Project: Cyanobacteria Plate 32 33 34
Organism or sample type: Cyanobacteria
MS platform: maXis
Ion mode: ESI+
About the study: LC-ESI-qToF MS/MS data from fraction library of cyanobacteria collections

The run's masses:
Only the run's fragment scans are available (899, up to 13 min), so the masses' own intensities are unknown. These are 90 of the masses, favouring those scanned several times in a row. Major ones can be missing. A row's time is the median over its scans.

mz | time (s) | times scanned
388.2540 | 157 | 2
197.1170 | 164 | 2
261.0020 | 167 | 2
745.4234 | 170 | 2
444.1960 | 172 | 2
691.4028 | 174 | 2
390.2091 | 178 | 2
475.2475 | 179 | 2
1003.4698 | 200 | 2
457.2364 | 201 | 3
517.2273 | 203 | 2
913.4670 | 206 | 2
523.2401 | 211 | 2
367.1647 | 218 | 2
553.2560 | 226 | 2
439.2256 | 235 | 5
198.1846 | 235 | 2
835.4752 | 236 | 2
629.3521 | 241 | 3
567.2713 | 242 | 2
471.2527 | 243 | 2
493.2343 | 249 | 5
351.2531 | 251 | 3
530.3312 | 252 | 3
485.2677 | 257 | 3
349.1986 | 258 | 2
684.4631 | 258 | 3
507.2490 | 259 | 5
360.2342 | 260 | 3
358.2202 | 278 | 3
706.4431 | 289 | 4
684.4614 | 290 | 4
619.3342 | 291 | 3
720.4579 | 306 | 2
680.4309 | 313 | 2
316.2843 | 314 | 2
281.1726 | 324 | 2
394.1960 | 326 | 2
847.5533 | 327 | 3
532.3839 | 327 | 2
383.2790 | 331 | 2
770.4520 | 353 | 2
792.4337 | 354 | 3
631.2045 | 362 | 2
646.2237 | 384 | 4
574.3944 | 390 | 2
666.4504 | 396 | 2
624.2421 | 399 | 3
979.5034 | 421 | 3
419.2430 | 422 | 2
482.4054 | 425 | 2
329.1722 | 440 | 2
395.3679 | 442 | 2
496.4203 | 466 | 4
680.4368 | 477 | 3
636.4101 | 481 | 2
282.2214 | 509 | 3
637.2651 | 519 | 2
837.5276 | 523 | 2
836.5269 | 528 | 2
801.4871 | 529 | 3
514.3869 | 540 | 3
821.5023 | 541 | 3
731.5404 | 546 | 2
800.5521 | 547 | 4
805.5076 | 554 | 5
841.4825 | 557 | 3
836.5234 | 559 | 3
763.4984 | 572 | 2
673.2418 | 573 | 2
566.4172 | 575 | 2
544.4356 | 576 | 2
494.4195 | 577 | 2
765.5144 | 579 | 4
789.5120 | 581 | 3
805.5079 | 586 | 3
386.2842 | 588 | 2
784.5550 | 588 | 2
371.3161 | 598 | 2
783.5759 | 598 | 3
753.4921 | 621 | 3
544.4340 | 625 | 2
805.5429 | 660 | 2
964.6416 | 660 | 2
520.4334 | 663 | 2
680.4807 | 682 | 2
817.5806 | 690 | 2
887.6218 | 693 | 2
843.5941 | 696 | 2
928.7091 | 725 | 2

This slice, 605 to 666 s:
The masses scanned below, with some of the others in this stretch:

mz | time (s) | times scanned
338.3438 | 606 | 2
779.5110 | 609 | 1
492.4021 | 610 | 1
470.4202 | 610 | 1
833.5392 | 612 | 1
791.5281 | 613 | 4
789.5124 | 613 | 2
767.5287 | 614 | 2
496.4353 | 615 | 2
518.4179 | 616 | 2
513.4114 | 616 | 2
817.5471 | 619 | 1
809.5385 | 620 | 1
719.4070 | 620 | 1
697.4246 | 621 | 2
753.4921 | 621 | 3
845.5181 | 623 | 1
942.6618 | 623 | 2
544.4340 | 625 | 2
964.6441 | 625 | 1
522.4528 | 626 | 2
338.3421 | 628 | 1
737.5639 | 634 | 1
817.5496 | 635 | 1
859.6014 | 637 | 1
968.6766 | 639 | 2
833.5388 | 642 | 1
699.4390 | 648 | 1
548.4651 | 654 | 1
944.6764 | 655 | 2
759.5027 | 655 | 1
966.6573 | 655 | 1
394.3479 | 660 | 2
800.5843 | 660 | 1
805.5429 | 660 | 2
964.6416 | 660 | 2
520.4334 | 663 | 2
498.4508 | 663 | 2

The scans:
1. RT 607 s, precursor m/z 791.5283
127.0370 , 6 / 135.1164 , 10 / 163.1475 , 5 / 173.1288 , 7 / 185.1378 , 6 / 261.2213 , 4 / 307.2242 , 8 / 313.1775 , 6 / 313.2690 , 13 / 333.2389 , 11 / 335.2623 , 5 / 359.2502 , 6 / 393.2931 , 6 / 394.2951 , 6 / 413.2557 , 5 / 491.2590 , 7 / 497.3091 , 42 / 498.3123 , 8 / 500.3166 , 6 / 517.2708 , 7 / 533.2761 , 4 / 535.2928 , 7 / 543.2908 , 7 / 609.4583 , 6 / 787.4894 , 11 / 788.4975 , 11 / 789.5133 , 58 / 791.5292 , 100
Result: Low-mass fragments fit 163.1475 C12H19+, 135.1164 C10H15+.

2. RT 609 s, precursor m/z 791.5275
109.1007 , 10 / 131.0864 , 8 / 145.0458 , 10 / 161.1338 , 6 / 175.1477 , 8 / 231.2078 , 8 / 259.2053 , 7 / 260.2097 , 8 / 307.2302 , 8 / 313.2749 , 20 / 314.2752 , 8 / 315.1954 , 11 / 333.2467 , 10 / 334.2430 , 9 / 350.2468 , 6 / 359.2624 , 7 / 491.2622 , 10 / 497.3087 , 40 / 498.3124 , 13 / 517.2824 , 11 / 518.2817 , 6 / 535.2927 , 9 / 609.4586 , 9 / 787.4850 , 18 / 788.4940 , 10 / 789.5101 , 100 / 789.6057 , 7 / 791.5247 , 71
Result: Low-mass fragments fit 131.0864 C10H11+, 109.1007 C8H13+.

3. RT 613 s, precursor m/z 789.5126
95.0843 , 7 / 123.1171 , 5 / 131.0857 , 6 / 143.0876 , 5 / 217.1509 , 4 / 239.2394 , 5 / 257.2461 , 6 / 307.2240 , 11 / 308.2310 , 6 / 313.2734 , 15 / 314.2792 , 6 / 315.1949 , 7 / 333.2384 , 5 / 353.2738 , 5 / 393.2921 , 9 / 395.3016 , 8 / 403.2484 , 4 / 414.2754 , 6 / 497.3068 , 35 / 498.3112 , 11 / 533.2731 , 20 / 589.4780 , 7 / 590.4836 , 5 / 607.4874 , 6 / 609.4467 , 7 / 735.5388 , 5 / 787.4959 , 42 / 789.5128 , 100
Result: Precursor loses C6H12O6 to 609.4467. Low-mass fragments fit 131.0857 C10H11+, 123.1171 C9H15+.

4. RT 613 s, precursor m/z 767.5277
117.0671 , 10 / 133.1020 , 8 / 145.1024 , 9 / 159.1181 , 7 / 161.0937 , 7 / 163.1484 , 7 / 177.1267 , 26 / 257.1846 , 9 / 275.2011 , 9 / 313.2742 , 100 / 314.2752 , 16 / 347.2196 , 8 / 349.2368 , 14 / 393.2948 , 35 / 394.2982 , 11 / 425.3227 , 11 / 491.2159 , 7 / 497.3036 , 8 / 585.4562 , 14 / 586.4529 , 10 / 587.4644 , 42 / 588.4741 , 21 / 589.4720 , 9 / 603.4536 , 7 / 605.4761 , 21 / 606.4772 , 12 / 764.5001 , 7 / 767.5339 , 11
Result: Precursor loses C6H10O5 to 605.4761, C6H12O6 to 587.4644. Low-mass fragments fit 163.1484 C12H19+, 133.1020 C10H13+.

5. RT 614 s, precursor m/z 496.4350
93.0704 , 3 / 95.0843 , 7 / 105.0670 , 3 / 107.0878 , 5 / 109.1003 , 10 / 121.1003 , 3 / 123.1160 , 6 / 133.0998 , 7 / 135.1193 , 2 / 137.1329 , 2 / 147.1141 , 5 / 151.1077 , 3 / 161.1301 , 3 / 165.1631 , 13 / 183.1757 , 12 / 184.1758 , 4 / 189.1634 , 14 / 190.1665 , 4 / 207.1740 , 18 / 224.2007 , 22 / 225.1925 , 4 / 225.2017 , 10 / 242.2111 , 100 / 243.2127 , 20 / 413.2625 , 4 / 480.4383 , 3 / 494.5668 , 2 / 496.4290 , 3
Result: Tentative formulas, best first: C30H58NO4+, score 0.59. If C30H58NO4+: assigned ions: 242.2111 C14H28NO2+, 224.2007 C14H26NO+, 207.1740 C14H23O+, 189.1634 C14H21+, 165.1631 C12H21+, 123.1160 C9H15+, 109.1003 C8H13+.

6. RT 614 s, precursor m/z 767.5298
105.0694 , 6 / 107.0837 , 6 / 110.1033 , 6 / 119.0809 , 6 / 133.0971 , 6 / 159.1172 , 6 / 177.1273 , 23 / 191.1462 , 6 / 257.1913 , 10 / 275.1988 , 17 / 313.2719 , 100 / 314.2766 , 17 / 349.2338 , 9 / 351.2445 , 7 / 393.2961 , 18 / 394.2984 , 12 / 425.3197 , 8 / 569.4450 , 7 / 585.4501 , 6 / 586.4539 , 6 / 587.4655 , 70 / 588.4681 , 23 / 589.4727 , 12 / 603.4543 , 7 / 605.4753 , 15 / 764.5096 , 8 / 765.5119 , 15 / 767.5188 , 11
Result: Precursor loses C6H10O5 to 605.4753, C6H12O6 to 587.4655. Low-mass fragments fit 159.1172 C12H15+, 119.0809 C4H11N2O2+, 105.0694 C8H9+.

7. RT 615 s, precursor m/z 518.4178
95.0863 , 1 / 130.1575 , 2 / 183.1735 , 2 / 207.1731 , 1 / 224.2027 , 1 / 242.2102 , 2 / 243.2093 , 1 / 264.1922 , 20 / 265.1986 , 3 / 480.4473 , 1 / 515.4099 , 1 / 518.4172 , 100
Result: Low-mass fragments fit 95.0863 C7H11+. Tentative formulas, best first: C27H56N3O6+, score 0.27.

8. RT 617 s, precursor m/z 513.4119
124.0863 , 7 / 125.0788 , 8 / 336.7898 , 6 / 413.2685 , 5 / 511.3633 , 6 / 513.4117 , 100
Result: Ion formula C28H58NaO6+; adduct and structure open. This ion alone may not settle the call.

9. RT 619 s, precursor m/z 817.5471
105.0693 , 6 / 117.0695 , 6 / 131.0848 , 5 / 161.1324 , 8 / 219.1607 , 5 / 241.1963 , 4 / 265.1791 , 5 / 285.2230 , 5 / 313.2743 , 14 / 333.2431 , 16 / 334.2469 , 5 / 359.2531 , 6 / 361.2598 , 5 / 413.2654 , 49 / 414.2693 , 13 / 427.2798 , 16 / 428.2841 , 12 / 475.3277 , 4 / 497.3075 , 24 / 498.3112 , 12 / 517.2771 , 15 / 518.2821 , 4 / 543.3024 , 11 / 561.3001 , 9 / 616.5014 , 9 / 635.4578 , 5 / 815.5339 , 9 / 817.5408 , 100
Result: Low-mass fragments fit 161.1324 C12H17+, 131.0848 C10H11+, 117.0695 C9H9+, 105.0693 C8H9+.

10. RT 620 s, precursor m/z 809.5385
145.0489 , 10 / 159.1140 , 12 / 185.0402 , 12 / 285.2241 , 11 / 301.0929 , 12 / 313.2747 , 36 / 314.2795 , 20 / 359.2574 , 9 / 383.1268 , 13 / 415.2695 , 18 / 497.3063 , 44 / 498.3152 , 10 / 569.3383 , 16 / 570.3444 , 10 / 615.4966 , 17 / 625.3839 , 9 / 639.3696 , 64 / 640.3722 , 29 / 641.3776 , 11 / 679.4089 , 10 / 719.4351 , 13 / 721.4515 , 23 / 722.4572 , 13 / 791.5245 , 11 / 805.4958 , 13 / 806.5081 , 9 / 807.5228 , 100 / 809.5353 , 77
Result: Precursor loses H2O to 791.5245.

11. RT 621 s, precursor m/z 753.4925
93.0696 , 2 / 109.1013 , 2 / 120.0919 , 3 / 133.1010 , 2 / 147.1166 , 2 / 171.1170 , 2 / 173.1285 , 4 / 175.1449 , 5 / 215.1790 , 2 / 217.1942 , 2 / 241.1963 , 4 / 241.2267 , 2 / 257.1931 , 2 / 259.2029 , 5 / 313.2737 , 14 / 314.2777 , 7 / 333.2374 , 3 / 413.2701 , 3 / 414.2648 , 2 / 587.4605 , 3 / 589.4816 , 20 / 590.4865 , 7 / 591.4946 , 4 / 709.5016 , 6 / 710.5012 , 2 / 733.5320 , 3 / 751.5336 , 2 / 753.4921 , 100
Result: A weak lead: PI O-29:1, C38H73O12P, [M+H]+. A better scan would help confirm this. Estimated probability 0.66.
Peak formulas, by exact mass:
- m/z 93.0696 C7H9+
- m/z 109.1013 C8H13+
- m/z 133.1010 C10H13+
- m/z 147.1166 C11H15+
- m/z 171.1170 C13H15+
- m/z 215.1790 C16H23+
- m/z 217.1942 C16H25+
- m/z 241.1963 C18H25+
- m/z 313.2737 C19H37O3+
- m/z 413.2701 C26H37O4+
- m/z 587.4605 C37H64O3P+
- m/z 589.4816 C37H65O5+
- m/z 591.4946 C37H67O5+
- m/z 709.5016 C37H74O10P+ (loss of CO2)
- m/z 753.4921 precursor

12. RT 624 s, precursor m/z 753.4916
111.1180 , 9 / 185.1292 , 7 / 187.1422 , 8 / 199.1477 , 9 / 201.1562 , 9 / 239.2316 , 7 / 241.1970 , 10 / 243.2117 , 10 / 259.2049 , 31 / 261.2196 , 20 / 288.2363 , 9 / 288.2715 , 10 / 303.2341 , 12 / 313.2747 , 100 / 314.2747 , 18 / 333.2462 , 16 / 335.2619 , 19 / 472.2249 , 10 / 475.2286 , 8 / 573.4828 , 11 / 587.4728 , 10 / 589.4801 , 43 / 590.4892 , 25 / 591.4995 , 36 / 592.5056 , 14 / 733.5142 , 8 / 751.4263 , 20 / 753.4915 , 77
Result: Tentative composition C38H74O12P+. Estimated probability 0.58.
Peak formulas, by exact mass:
- m/z 199.1477 C15H19+
- m/z 243.2117 C18H27+
- m/z 259.2049 C18H27O+
- m/z 261.2196 C18H29O+
- m/z 313.2747 C19H37O3+
- m/z 475.2286 C19H40O11P+
- m/z 589.4801 C37H65O5+
- m/z 590.4892 C37H66O5+•
- m/z 591.4995 C37H67O5+
- m/z 753.4915 precursor

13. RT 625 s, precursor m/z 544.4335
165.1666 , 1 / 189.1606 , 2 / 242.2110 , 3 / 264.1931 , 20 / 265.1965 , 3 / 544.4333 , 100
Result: Tentative composition C32H59NNaO4+. This ion alone may not settle the call. Estimated probability 0.71.
Peak formulas, by exact mass:
- m/z 242.2110 C14H28NO2+
- m/z 264.1931 C14H27NNaO2+
- m/z 544.4333 precursor

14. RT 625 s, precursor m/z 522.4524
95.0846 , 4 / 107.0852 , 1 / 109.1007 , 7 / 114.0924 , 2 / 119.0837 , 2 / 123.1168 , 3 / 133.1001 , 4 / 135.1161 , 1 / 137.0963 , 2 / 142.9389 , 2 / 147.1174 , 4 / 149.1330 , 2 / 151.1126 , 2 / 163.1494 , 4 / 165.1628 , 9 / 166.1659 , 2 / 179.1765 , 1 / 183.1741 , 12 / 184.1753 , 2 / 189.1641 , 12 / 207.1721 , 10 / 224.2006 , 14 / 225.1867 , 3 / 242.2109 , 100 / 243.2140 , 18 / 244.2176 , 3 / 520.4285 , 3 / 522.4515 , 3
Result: Tentative composition C32H60NO4+. Estimated probability 0.73.
Peak formulas, by exact mass:
- m/z 109.1007 C8H13+
- m/z 165.1628 C12H21+
- m/z 183.1741 C12H23O+
- m/z 189.1641 C14H21+
- m/z 224.2006 C14H26NO+
- m/z 242.2109 C14H28NO2+
- m/z 522.4515 precursor

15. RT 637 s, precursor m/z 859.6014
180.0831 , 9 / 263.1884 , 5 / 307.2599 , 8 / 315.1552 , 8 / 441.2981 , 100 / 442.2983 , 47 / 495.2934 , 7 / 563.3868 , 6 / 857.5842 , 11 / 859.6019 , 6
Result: Ion formula C52H84NaO8+; adduct and structure open. Estimated probability 0.98.
Peak formulas, by exact mass:
- m/z 307.2599 C18H36NaO2+
- m/z 315.1552 C17H24NaO4+
- m/z 859.6019 precursor

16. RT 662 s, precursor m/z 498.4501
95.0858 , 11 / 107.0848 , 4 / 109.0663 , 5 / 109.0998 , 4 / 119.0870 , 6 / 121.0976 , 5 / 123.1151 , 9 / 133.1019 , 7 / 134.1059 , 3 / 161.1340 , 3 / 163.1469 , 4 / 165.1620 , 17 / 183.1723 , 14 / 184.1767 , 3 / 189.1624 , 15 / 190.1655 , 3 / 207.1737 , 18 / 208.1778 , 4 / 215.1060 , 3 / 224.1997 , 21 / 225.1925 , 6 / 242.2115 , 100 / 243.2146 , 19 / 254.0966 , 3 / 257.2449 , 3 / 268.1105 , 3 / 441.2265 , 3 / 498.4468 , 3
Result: Tentative composition C30H60NO4+. This ion alone may not settle the call. Estimated probability 0.67.
Peak formulas, by exact mass:
- m/z 95.0858 C7H11+
- m/z 133.1019 C10H13+
- m/z 189.1624 C14H21+
- m/z 207.1737 C14H23O+
- m/z 224.1997 C14H26NO+
- m/z 242.2115 C14H28NO2+
- m/z 498.4468 precursor

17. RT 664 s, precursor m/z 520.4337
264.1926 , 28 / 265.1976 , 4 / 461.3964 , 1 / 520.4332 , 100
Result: C30H59NNaO4+; most likely C30H59NO4 as [M+Na]+. No structure assigned. Estimated probability 0.72.
Peak formulas, by exact mass:
- m/z 264.1926 C14H27NNaO2+
- m/z 520.4332 precursor

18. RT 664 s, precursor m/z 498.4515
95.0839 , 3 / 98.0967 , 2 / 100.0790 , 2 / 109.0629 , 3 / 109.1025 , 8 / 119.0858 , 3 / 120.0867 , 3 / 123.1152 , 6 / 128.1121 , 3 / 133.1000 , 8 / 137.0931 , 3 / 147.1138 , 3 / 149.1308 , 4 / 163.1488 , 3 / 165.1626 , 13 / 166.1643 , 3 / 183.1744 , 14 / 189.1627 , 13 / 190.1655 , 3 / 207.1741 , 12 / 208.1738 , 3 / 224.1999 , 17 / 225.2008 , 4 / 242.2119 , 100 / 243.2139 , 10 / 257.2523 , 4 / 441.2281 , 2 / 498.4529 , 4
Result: Elutes with scan 17, and together they fit one molecule, C30H59NO4, as [M+Na]+ there and [M+H]+ here. The ion is then C30H60NO4+.
Peak formulas, by exact mass:
- m/z 165.1626 C12H21+
- m/z 183.1744 C12H23O+
- m/z 189.1627 C14H21+
- m/z 207.1741 C14H23O+
- m/z 224.1999 C14H26NO+
- m/z 242.2119 C14H28NO2+
- m/z 498.4529 precursor

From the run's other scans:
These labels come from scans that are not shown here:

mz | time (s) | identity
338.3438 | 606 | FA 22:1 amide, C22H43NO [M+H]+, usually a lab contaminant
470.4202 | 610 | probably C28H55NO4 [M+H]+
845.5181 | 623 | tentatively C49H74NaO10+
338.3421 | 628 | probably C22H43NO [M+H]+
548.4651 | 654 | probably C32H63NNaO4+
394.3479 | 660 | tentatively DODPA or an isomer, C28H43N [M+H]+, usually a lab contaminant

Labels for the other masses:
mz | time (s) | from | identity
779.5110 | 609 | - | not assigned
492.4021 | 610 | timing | probably [M+Na]+ of the molecule that gives 470.4202 (C28H55NO4)
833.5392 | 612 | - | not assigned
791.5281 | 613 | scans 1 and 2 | not assigned
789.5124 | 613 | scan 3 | not assigned
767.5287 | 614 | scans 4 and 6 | not assigned
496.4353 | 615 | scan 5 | not assigned
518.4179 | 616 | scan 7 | not assigned
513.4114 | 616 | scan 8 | probably C28H58NaO6+
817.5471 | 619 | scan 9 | not assigned
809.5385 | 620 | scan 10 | not assigned
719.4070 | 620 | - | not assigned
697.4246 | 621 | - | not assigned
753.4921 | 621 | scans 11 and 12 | tentatively PI O-29:1, C38H73O12P [M+H]+
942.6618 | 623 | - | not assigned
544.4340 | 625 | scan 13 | tentatively C32H59NNaO4+
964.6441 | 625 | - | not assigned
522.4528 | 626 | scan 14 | tentatively C32H60NO4+
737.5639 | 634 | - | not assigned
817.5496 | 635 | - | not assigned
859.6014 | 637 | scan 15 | C52H84NaO8+
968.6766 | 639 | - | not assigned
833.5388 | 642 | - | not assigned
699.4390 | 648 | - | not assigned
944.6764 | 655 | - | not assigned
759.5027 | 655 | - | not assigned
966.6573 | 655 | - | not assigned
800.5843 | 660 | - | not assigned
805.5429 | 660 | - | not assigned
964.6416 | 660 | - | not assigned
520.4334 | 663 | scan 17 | probably C30H59NO4 [M+Na]+
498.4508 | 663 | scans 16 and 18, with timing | probably [M+H]+ of the molecule that gives 520.4334 (C30H59NO4)

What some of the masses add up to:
- At 610 s, 2 masses probably come from one molecule, C28H55NO4: 470.4202 [M+H]+ and 492.4021 [M+Na]+.
- At 663 s, 2 masses probably come from one molecule, C30H59NO4: 520.4334 [M+Na]+ and 498.4508 [M+H]+.